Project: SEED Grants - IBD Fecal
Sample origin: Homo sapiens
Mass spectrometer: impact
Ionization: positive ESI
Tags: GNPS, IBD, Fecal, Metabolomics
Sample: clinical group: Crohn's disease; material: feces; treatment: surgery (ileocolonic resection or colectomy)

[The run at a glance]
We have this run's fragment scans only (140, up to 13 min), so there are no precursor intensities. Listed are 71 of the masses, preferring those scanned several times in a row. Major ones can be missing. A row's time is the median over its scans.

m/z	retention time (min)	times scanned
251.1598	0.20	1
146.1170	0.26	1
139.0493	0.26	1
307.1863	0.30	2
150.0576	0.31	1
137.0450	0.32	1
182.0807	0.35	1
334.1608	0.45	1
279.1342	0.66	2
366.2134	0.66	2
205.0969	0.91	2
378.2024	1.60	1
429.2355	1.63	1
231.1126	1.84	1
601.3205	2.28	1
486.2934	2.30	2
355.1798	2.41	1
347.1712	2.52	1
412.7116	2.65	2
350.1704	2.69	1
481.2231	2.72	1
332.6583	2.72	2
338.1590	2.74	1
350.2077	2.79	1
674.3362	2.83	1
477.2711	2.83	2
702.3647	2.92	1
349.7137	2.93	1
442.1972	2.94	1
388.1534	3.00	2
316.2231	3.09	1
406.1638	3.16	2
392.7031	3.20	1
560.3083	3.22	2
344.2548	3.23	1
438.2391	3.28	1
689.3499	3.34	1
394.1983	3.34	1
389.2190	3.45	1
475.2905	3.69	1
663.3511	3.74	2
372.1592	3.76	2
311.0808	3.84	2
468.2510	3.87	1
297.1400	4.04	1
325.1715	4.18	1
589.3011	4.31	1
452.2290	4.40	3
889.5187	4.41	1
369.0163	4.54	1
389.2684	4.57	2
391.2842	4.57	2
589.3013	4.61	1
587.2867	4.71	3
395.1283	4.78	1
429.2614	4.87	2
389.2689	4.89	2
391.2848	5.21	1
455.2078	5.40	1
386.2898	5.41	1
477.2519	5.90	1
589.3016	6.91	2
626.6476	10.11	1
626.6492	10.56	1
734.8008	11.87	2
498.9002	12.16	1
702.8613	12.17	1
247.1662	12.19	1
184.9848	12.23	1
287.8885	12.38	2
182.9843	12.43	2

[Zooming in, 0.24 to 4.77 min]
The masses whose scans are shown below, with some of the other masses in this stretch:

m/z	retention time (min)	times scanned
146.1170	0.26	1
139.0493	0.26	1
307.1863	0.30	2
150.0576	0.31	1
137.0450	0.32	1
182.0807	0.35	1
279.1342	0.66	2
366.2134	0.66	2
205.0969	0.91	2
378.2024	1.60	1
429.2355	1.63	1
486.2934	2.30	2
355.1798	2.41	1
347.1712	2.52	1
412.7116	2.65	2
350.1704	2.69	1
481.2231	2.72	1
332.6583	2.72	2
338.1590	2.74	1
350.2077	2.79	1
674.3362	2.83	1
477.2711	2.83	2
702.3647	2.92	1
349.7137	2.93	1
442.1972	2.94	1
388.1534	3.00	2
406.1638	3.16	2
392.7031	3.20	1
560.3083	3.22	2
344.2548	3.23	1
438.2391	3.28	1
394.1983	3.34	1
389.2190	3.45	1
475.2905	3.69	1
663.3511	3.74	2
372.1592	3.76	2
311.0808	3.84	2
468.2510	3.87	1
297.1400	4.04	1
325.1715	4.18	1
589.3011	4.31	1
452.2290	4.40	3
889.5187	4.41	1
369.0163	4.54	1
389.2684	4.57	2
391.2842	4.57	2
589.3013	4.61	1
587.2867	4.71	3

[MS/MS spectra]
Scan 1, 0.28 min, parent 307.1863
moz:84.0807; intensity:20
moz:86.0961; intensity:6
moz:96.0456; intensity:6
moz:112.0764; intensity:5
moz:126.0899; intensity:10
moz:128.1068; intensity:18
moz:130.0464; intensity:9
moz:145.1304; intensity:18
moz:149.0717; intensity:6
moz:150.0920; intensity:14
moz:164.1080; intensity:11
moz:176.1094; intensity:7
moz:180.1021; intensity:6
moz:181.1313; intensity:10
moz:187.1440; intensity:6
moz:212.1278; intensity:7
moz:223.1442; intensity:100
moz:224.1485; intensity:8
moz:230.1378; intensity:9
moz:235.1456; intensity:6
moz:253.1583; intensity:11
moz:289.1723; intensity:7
Ion C13H27N2O6+, likely [M+H]+ of C13H26N2O6; structure open. (p = 0.95).
Peak formulas, by exact mass: 84.0807 C5H10N+; 86.0961 C5H12N+; 126.0899 C7H12NO+; 128.1068 C7H14NO+; 180.1021 C10H14NO2+; 187.1440 C9H19N2O2+; 212.1278 C11H18NO3+; 223.1442 C12H19N2O2+; 230.1378 C11H20NO4+
Ranked candidates for C13H26N2O6 [M+H]+: CC(=O)NCCCCCNCC(=O)C(O)C(O)C(O)CO (in silico) (0.18); CC(=O)NCCCCCNCC1(O)OC(CO)C(O)C1O (in silico) (0.03); not listed (0.79)

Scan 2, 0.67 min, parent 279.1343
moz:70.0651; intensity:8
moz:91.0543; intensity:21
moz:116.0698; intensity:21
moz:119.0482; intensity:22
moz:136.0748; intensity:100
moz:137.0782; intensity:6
tyrosyl-proline, C14H18N2O4, [M+H]+, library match (level 2). SMILES NC(Cc1ccc(O)cc1)C(=O)N1CCCC1C(=O)O.
Peak formulas, by exact mass: 70.0651 C4H8N+ pyrrolinium (proline/pyrrolidine immonium); 91.0543 C7H7+ benzyl/tropylium; 116.0698 C5H10NO2+ (*N1CCCC1C(=O)O); 119.0482 C8H7O+; 136.0748 C8H10NO+ tyrosine immonium

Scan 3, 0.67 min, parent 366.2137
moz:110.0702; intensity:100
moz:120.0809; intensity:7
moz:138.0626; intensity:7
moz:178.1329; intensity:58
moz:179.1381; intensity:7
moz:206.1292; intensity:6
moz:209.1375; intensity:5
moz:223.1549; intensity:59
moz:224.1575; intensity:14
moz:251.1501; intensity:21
Ion C17H28N5O4+, likely [M+H]+ of C17H27N5O4; structure open. (p = 0.99). Likely class: Carboxylic acids and derivatives.
Peak formulas, by exact mass: 110.0702 C5H8N3+; 120.0809 C8H10N+; 178.1329 C10H16N3+; 223.1549 C11H19N4O+; 251.1501 C12H19N4O2+
Ranked candidates for C17H27N5O4 [M+H]+: CC(C)CC(NC(=O)C(N)Cc1cnc[nH]1)C(=O)N1CCCC1C(=O)O (0.44); CCC(C)C(NC(=O)C(N)Cc1cnc[nH]1)C(=O)N1CCCC1C(=O)O (0.16); not listed (0.40)

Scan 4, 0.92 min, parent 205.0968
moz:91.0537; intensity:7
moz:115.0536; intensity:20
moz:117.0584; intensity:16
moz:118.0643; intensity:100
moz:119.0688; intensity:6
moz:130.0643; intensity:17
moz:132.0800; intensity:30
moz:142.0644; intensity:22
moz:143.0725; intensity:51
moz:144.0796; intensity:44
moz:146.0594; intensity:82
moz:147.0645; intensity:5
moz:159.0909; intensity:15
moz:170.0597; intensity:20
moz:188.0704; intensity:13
C11H12N2O2, seen as [M+H]+. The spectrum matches Tryptophan, NC(Cc1c[nH]c2ccccc12)C(=O)O (MSI level 2).
Peak formulas, by exact mass: 91.0537 C7H7+; 115.0536 C9H7+; 118.0643 C8H8N+ (*c1c[nH]c2ccccc12); 130.0643 C9H8N+ indolylmethyl (quinolinium); 132.0800 C9H10N+ (*Cc1c[nH]c2ccccc12); 142.0644 C10H8N+; 143.0725 C10H9N+•; 144.0796 C10H10N+; 146.0594 C9H8NO+; 159.0909 C10H11N2+ tryptophan immonium; 170.0597 C11H8NO+; 188.0704 C11H10NO2+

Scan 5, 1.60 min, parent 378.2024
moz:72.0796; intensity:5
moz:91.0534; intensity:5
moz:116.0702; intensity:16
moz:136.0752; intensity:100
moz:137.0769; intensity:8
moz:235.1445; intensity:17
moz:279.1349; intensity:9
[M+H]+ of C19H27N3O5; probably Tyr-Val-Pro, CC(C)C(NC(=O)C(N)Cc1ccc(O)cc1)C(=O)N1CCCC1C(=O)O or a near isomer. (p = 0.78).
Peak formulas, by exact mass: 72.0796 C4H10N+; 91.0534 C7H7+; 116.0702 C5H10NO2+; 136.0752 C8H10NO+

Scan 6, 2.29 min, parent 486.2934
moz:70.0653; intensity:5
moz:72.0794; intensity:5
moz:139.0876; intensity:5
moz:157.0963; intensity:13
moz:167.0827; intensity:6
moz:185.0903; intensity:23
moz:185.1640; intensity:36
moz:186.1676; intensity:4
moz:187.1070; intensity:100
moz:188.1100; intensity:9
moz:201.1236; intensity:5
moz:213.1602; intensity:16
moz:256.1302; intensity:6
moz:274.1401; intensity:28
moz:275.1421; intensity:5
Ion C22H40N5O7+, likely [M+H]+ of C22H39N5O7; structure open. (p = 0.99). Likely class: Polypeptides.
Peak formulas, by exact mass: 70.0653 C4H8N+; 157.0963 C7H13N2O2+; 185.0903 C8H13N2O3+; 185.1640 C10H21N2O+; 187.1070 C8H15N2O3+; 201.1236 C9H17N2O3+
Ranked candidates for C22H39N5O7 [M+H]+: CC(C)CC(NC(=O)C(N)C(C)C)C(=O)NC(CO)C(=O)N1CCCC1C(=O)NC(C)C(=O)O (0.11); CCC(C)C(NC(=O)C(N)C(C)C)C(=O)NC(CO)C(=O)N1CCCC1C(=O)NC(C)C(=O)O (in silico) (0.03); not listed (0.86)

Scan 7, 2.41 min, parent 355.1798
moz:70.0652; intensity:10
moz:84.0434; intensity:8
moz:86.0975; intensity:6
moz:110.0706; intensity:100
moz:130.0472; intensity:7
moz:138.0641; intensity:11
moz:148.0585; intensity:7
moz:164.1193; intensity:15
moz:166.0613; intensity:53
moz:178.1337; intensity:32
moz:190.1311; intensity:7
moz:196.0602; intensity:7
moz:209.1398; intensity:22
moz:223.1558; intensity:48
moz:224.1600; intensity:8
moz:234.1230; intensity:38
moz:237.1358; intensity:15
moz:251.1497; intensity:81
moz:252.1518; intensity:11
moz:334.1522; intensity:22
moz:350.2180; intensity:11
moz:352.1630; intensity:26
Low-mass fragments fit 110.0706 C5H8N3+, 84.0434 C4H6NO+, 70.0652 C4H8N+. No formula scored well. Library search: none.

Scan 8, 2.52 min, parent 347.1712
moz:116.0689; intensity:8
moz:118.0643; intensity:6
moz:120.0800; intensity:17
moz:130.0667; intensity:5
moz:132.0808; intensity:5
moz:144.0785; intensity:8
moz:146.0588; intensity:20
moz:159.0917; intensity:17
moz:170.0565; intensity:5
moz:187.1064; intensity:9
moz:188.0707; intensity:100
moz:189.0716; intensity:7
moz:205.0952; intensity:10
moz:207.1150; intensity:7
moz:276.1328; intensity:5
[M+H]+ of C17H22N4O4; probably CC(N)C(=O)NC(C)C(=O)NC(Cc1c[nH]c2ccccc12)C(=O)O or a near isomer. (p = 0.72).
Peak formulas, by exact mass: 118.0643 C8H8N+; 120.0800 C8H10N+; 132.0808 C9H10N+; 146.0588 C9H8NO+; 159.0917 C10H11N2+; 187.1064 C8H15N2O3+; 188.0707 C11H10NO2+; 205.0952 C11H13N2O2+; 276.1328 C14H18N3O3+

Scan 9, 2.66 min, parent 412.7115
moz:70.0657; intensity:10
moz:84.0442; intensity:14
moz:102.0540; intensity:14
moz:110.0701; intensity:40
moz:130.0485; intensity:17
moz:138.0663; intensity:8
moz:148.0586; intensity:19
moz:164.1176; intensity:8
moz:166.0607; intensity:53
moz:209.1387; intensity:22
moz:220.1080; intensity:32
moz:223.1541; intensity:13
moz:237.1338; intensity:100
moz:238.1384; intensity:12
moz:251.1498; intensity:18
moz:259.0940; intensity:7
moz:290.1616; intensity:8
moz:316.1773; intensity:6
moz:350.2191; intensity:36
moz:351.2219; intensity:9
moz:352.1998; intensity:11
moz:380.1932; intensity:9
Low-mass fragments fit 130.0485 C5H8NO3+, 110.0701 C5H8N3+, 102.0540 C4H8NO2+, 84.0442 C4H6NO+, 70.0657 C4H8N+. No formula scored well. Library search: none.

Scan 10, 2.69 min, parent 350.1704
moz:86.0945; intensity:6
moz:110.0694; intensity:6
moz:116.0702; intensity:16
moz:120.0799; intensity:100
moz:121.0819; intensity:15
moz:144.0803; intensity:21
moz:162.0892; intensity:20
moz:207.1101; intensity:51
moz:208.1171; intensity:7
Low-mass fragments fit 144.0803 C10H10N+, 120.0799 C8H10N+, 116.0702 C5H10NO2+. No formula scored well. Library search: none. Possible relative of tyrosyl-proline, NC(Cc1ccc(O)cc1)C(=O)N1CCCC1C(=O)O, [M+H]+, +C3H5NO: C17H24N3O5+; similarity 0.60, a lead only.

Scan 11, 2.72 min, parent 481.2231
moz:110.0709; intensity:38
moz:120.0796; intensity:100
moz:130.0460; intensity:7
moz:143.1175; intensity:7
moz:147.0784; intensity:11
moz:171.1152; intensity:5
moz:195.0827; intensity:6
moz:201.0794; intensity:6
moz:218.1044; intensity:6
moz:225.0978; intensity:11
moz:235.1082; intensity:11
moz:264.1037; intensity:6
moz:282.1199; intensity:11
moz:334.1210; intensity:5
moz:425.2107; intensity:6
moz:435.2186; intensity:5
Low-mass fragments fit 143.1175 C7H15N2O+, 120.0796 C8H10N+. No formula scored well. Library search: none.

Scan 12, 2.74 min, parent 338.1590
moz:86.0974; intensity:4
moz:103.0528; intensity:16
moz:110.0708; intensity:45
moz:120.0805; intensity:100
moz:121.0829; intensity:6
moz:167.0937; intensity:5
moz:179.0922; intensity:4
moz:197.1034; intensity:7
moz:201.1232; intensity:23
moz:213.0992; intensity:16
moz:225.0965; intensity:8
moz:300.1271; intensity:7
Low-mass fragments fit 120.0805 C8H10N+, 103.0528 C8H7+. No formula scored well. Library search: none.

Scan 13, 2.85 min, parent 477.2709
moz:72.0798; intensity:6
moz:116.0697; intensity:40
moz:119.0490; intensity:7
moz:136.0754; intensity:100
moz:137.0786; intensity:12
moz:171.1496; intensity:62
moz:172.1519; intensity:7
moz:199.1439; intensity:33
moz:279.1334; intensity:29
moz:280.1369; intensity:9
Ion C24H37N4O6+, likely [M+H]+ of C24H36N4O6; structure open. (p = 1.00).
Peak formulas, by exact mass: 72.0798 C4H10N+; 116.0697 C5H10NO2+; 119.0490 C8H7O+; 136.0754 C8H10NO+; 199.1439 C10H19N2O2+; 279.1334 C14H19N2O4+
Ranked candidates for C24H36N4O6 [M+H]+: CC(C)C(N)C(=O)NC(C(=O)NC(Cc1ccc(O)cc1)C(=O)N1CCCC1C(=O)O)C(C)C (in silico) (0.22); not listed (0.78)

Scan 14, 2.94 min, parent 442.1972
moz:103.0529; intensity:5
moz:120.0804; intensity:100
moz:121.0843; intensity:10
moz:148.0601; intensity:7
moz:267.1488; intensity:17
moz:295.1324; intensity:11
Ion C23H28N3O6+, likely [M+H]+ of C23H27N3O6; structure open. (p = 0.72).
Peak formulas, by exact mass: 103.0529 C8H7+; 120.0804 C8H10N+; 148.0601 C5H10NO4+; 267.1488 C17H19N2O+; 295.1324 C19H19O3+
Ranked candidates for C23H27N3O6 [M+H]+: Phe-Phe-Glu, NC(Cc1ccccc1)C(=O)NC(Cc1ccccc1)C(=O)NC(CCC(=O)O)C(=O)O (0.38); Phe-Glu-Phe, NC(Cc1ccccc1)C(=O)NC(CCC(=O)O)C(=O)NC(Cc1ccccc1)C(=O)O (0.03); not listed (0.59)

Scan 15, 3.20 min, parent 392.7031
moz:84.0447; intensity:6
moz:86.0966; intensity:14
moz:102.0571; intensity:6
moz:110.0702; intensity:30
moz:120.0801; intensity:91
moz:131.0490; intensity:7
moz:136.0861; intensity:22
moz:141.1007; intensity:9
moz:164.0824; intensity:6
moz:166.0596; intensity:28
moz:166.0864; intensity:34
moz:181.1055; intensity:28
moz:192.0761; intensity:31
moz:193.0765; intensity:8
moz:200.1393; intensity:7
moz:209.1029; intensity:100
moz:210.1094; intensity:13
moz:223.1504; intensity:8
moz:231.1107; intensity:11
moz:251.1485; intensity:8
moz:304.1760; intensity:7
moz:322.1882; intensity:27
Low-mass fragments fit 166.0864 C9H12NO2+, 136.0861 C7H10N3+, 120.0801 C8H10N+, 110.0702 C5H8N3+, 86.0966 C5H12N+, 84.0447 C4H6NO+. No formula scored well. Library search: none.

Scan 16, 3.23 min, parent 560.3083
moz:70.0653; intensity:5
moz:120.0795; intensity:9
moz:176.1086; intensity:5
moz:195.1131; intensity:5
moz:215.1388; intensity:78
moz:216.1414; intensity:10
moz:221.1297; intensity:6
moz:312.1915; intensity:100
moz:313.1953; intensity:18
Ion C28H42N5O7+, likely [M+H]+ of C28H41N5O7; structure open. (p = 0.99). Likely class: Polypeptides.
Peak formulas, by exact mass: 70.0653 C4H8N+; 120.0795 C8H10N+; 215.1388 C10H19N2O3+; 312.1915 C15H26N3O4+
Ranked candidates for C28H41N5O7 [M+H]+: CC(C)C(NC(=O)C1CCCN1C(=O)C1CCCN1C(=O)C(NC(=O)C(N)Cc1ccccc1)C(C)O)C(=O)O (in silico) (0.22); not listed (0.78)

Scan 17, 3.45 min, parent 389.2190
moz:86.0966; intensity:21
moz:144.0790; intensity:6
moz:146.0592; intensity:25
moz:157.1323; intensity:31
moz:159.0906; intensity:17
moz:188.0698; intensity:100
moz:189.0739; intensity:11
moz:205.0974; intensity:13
Tentatively CC(C)CC(NC(=O)C(C)N)C(=O)NC(Cc1c[nH]c2ccccc12)C(=O)O or a related isomer (C20H28N4O4, [M+H]+). (p = 0.53). Likely class: Polypeptides.
Peak formulas, by exact mass: 86.0966 C5H12N+; 146.0592 C9H8NO+; 157.1323 C8H17N2O+; 159.0906 C10H11N2+; 188.0698 C11H10NO2+; 205.0974 C11H13N2O2+
Ranked candidates for C20H28N4O4 [M+H]+: CC(C)CC(NC(=O)C(C)N)C(=O)NC(Cc1c[nH]c2ccccc12)C(=O)O (0.31); CCC(C)C(NC(=O)C(C)N)C(=O)NC(Cc1c[nH]c2ccccc12)C(=O)O (0.04); not listed (0.65)

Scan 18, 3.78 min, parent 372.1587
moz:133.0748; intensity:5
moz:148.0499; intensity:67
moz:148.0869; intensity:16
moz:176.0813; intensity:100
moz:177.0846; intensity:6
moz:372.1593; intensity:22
Level 2: Trazodone | C19H22ClN5O | [M+H]+ | O=c1n(CCCN2CCN(c3cccc(Cl)c3)CC2)nc2ccccn12.
Peak formulas, by exact mass: 133.0748 C8H9N2+; 148.0499 C7H6N3O+ (*Cn1nc2ccccn2c1=O); 148.0869 C8H10N3+; 176.0813 C9H10N3O+ (*CCCn1nc2ccccn2c1=O); 372.1593 precursor

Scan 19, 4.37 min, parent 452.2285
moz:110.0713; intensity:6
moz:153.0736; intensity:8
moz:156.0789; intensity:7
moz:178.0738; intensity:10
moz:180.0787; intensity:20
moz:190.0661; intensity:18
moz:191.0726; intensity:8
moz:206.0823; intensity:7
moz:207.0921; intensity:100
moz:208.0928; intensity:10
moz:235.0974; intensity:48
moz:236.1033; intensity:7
[M+H]+ of Valeryl-4-hydroxyvalsartan (C24H29N5O4); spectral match. O=C(O)C(C(C)C)N(Cc1ccc(-c2ccccc2-c2nn[nH]n2)cc1)C(=O)CCC(C)O.
Peak formulas, by exact mass: 235.0974 C14H11N4+ (*Cc1ccc(-c2ccccc2-c2nn[nH]n2)cc1)

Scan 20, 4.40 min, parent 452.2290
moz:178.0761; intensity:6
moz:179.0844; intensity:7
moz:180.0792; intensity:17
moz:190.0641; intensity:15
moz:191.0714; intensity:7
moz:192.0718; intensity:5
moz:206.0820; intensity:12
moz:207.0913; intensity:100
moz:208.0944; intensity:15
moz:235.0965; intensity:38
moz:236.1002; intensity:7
Level 2: Valeryl-4-hydroxyvalsartan | C24H29N5O4 | [M+H]+ | CC(O)CCC(=O)N(Cc1ccc(-c2ccccc2-c2nn[nH]n2)cc1)C(C(=O)O)C(C)C.
Peak formulas, by exact mass: 179.0844 C14H11+; 180.0792 C13H10N+; 190.0641 C14H8N+; 206.0820 C14H10N2+•; 207.0913 C14H11N2+

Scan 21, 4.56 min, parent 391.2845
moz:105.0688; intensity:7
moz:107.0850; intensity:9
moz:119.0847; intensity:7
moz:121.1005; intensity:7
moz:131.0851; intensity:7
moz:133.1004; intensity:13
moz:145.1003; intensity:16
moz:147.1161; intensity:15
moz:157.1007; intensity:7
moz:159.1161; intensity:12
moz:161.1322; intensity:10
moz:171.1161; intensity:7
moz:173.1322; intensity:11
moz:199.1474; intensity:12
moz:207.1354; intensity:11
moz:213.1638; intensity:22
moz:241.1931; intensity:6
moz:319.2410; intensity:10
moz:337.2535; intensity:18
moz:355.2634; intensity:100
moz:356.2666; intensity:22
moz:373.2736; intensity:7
Putatively cholic acid (C24H40O5, [M+H-H2O]+): CC(CCC(=O)O)C1CCC2C3C(O)CC4CC(O)CCC4(C)C3CC(O)C12C.
Peak formulas, by exact mass: 105.0688 C8H9+; 107.0850 C8H11+; 119.0847 C9H11+; 121.1005 C9H13+; 131.0851 C10H11+; 133.1004 C10H13+; 145.1003 C11H13+; 147.1161 C11H15+; 157.1007 C12H13+; 159.1161 C12H15+; 161.1322 C12H17+; 171.1161 C13H15+; 173.1322 C13H17+; 199.1474 C15H19+; 213.1638 C16H21+; 241.1931 C18H25+; 319.2410 C24H31+; 355.2634 C24H35O2+; 373.2736 C24H37O3+

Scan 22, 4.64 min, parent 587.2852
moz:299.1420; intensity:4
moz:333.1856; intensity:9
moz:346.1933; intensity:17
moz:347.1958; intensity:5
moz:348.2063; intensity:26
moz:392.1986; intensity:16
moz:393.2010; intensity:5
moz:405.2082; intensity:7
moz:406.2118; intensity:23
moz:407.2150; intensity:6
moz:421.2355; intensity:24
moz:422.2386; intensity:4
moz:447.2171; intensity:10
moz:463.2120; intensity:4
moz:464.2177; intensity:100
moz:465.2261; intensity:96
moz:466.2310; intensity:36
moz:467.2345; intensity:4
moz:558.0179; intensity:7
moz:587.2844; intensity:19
Ion C33H39N4O6+, likely [M+H]+ of C33H38N4O6; structure open. (p = 0.99).
Peak formulas, by exact mass: 299.1420 C22H19O+; 348.2063 C22H26N3O+; 392.1986 C28H26NO+; 406.2118 C24H28N3O3+; 587.2844 precursor
Ranked candidates for C33H38N4O6 [M+H]+: C=CC1=C(C)C(Cc2[nH]c(C=c3[nH]c(=CC4=NC(=O)C(C)C4=CC)c(C)c3CCC(=O)O)c(CCC(=O)O)c2C)NC1=O (0.22); not listed (0.78)

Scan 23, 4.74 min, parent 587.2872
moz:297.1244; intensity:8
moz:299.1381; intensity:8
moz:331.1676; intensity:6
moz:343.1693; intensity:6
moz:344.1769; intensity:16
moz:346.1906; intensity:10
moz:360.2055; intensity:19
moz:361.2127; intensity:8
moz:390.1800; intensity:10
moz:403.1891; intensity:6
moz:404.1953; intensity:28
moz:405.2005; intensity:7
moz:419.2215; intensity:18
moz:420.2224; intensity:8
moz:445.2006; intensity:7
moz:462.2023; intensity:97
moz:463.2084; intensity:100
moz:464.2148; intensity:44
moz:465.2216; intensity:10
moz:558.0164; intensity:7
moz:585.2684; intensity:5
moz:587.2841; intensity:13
Ion C33H39N4O6+, likely [M+H]+ of C33H38N4O6; structure open. (p = 0.91).
Peak formulas, by exact mass: 299.1381 C17H19N2O3+; 331.1676 C23H23O2+; 343.1693 C24H23O2+; 344.1769 C24H24O2+•; 346.1906 C22H24N3O+; 360.2055 C23H26N3O+; 390.1800 C23H24N3O3+; 403.1891 C26H27O4+; 404.1953 C24H26N3O3+; 445.2006 C28H29O5+; 463.2084 C28H31O6+; 587.2841 precursor
Ranked candidates for C33H38N4O6 [M+H]+: C=CC1=C(C)C(=O)NC1=CC1=NC(=Cc2[nH]c(CC3NC(=O)C(CC)=C3C)c(C)c2CCC(=O)O)C(CCC(=O)O)=C1C (in silico) (0.12); not listed (0.88)

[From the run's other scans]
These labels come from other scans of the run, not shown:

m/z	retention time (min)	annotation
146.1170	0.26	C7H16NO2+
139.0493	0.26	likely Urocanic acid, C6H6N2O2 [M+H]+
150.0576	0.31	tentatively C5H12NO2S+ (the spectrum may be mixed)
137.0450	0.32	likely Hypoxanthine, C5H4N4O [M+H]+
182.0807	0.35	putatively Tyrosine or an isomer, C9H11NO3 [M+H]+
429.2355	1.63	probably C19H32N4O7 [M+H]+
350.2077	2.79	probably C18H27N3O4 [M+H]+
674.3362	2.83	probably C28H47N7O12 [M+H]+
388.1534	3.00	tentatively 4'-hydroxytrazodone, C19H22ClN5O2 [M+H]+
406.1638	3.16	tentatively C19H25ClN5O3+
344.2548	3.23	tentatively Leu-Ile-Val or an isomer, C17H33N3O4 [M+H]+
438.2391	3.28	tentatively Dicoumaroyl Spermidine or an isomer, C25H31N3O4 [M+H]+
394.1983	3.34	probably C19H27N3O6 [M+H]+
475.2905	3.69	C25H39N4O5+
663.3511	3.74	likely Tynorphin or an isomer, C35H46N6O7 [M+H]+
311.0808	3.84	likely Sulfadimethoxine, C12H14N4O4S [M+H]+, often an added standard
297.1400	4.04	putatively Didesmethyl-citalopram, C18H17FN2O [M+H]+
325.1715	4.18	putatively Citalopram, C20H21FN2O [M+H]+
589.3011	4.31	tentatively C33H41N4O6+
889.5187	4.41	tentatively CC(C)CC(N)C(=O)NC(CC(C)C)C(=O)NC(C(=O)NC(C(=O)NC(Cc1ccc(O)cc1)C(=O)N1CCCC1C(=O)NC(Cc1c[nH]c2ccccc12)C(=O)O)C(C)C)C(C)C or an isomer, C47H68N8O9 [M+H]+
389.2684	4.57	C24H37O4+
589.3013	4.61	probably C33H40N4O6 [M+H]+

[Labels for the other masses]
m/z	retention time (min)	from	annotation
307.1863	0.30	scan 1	probably C13H26N2O6 [M+H]+
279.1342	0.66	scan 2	putatively tyrosyl-proline, C14H18N2O4 [M+H]+
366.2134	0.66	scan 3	probably C17H27N5O4 [M+H]+
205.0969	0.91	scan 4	putatively Tryptophan, C11H12N2O2 [M+H]+
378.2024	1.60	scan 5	likely Tyr-Val-Pro or an isomer, C19H27N3O5 [M+H]+
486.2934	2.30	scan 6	probably C22H39N5O7 [M+H]+
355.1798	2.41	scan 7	no label
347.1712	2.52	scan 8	likely CC(N)C(=O)NC(C)C(=O)NC(Cc1c[nH]c2ccccc12)C(=O)O or an isomer, C17H22N4O4 [M+H]+
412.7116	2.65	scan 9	no label
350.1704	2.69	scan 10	no label
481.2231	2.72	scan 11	no label
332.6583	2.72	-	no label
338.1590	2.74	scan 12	no label
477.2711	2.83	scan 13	probably C24H36N4O6 [M+H]+
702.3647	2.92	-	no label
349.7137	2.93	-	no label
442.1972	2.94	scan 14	probably C23H27N3O6 [M+H]+
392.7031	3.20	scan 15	no label
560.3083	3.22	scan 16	probably C28H41N5O7 [M+H]+
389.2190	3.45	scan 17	tentatively CC(C)CC(NC(=O)C(C)N)C(=O)NC(Cc1c[nH]c2ccccc12)C(=O)O or an isomer, C20H28N4O4 [M+H]+
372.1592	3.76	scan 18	putatively Trazodone, C19H22ClN5O [M+H]+
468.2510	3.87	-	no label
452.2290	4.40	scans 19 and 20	putatively Valeryl-4-hydroxyvalsartan, C24H29N5O4 [M+H]+
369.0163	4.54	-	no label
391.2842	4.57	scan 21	putatively cholic acid, C24H40O5 [M+H-H2O]+
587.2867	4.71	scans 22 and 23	probably C33H38N4O6 [M+H]+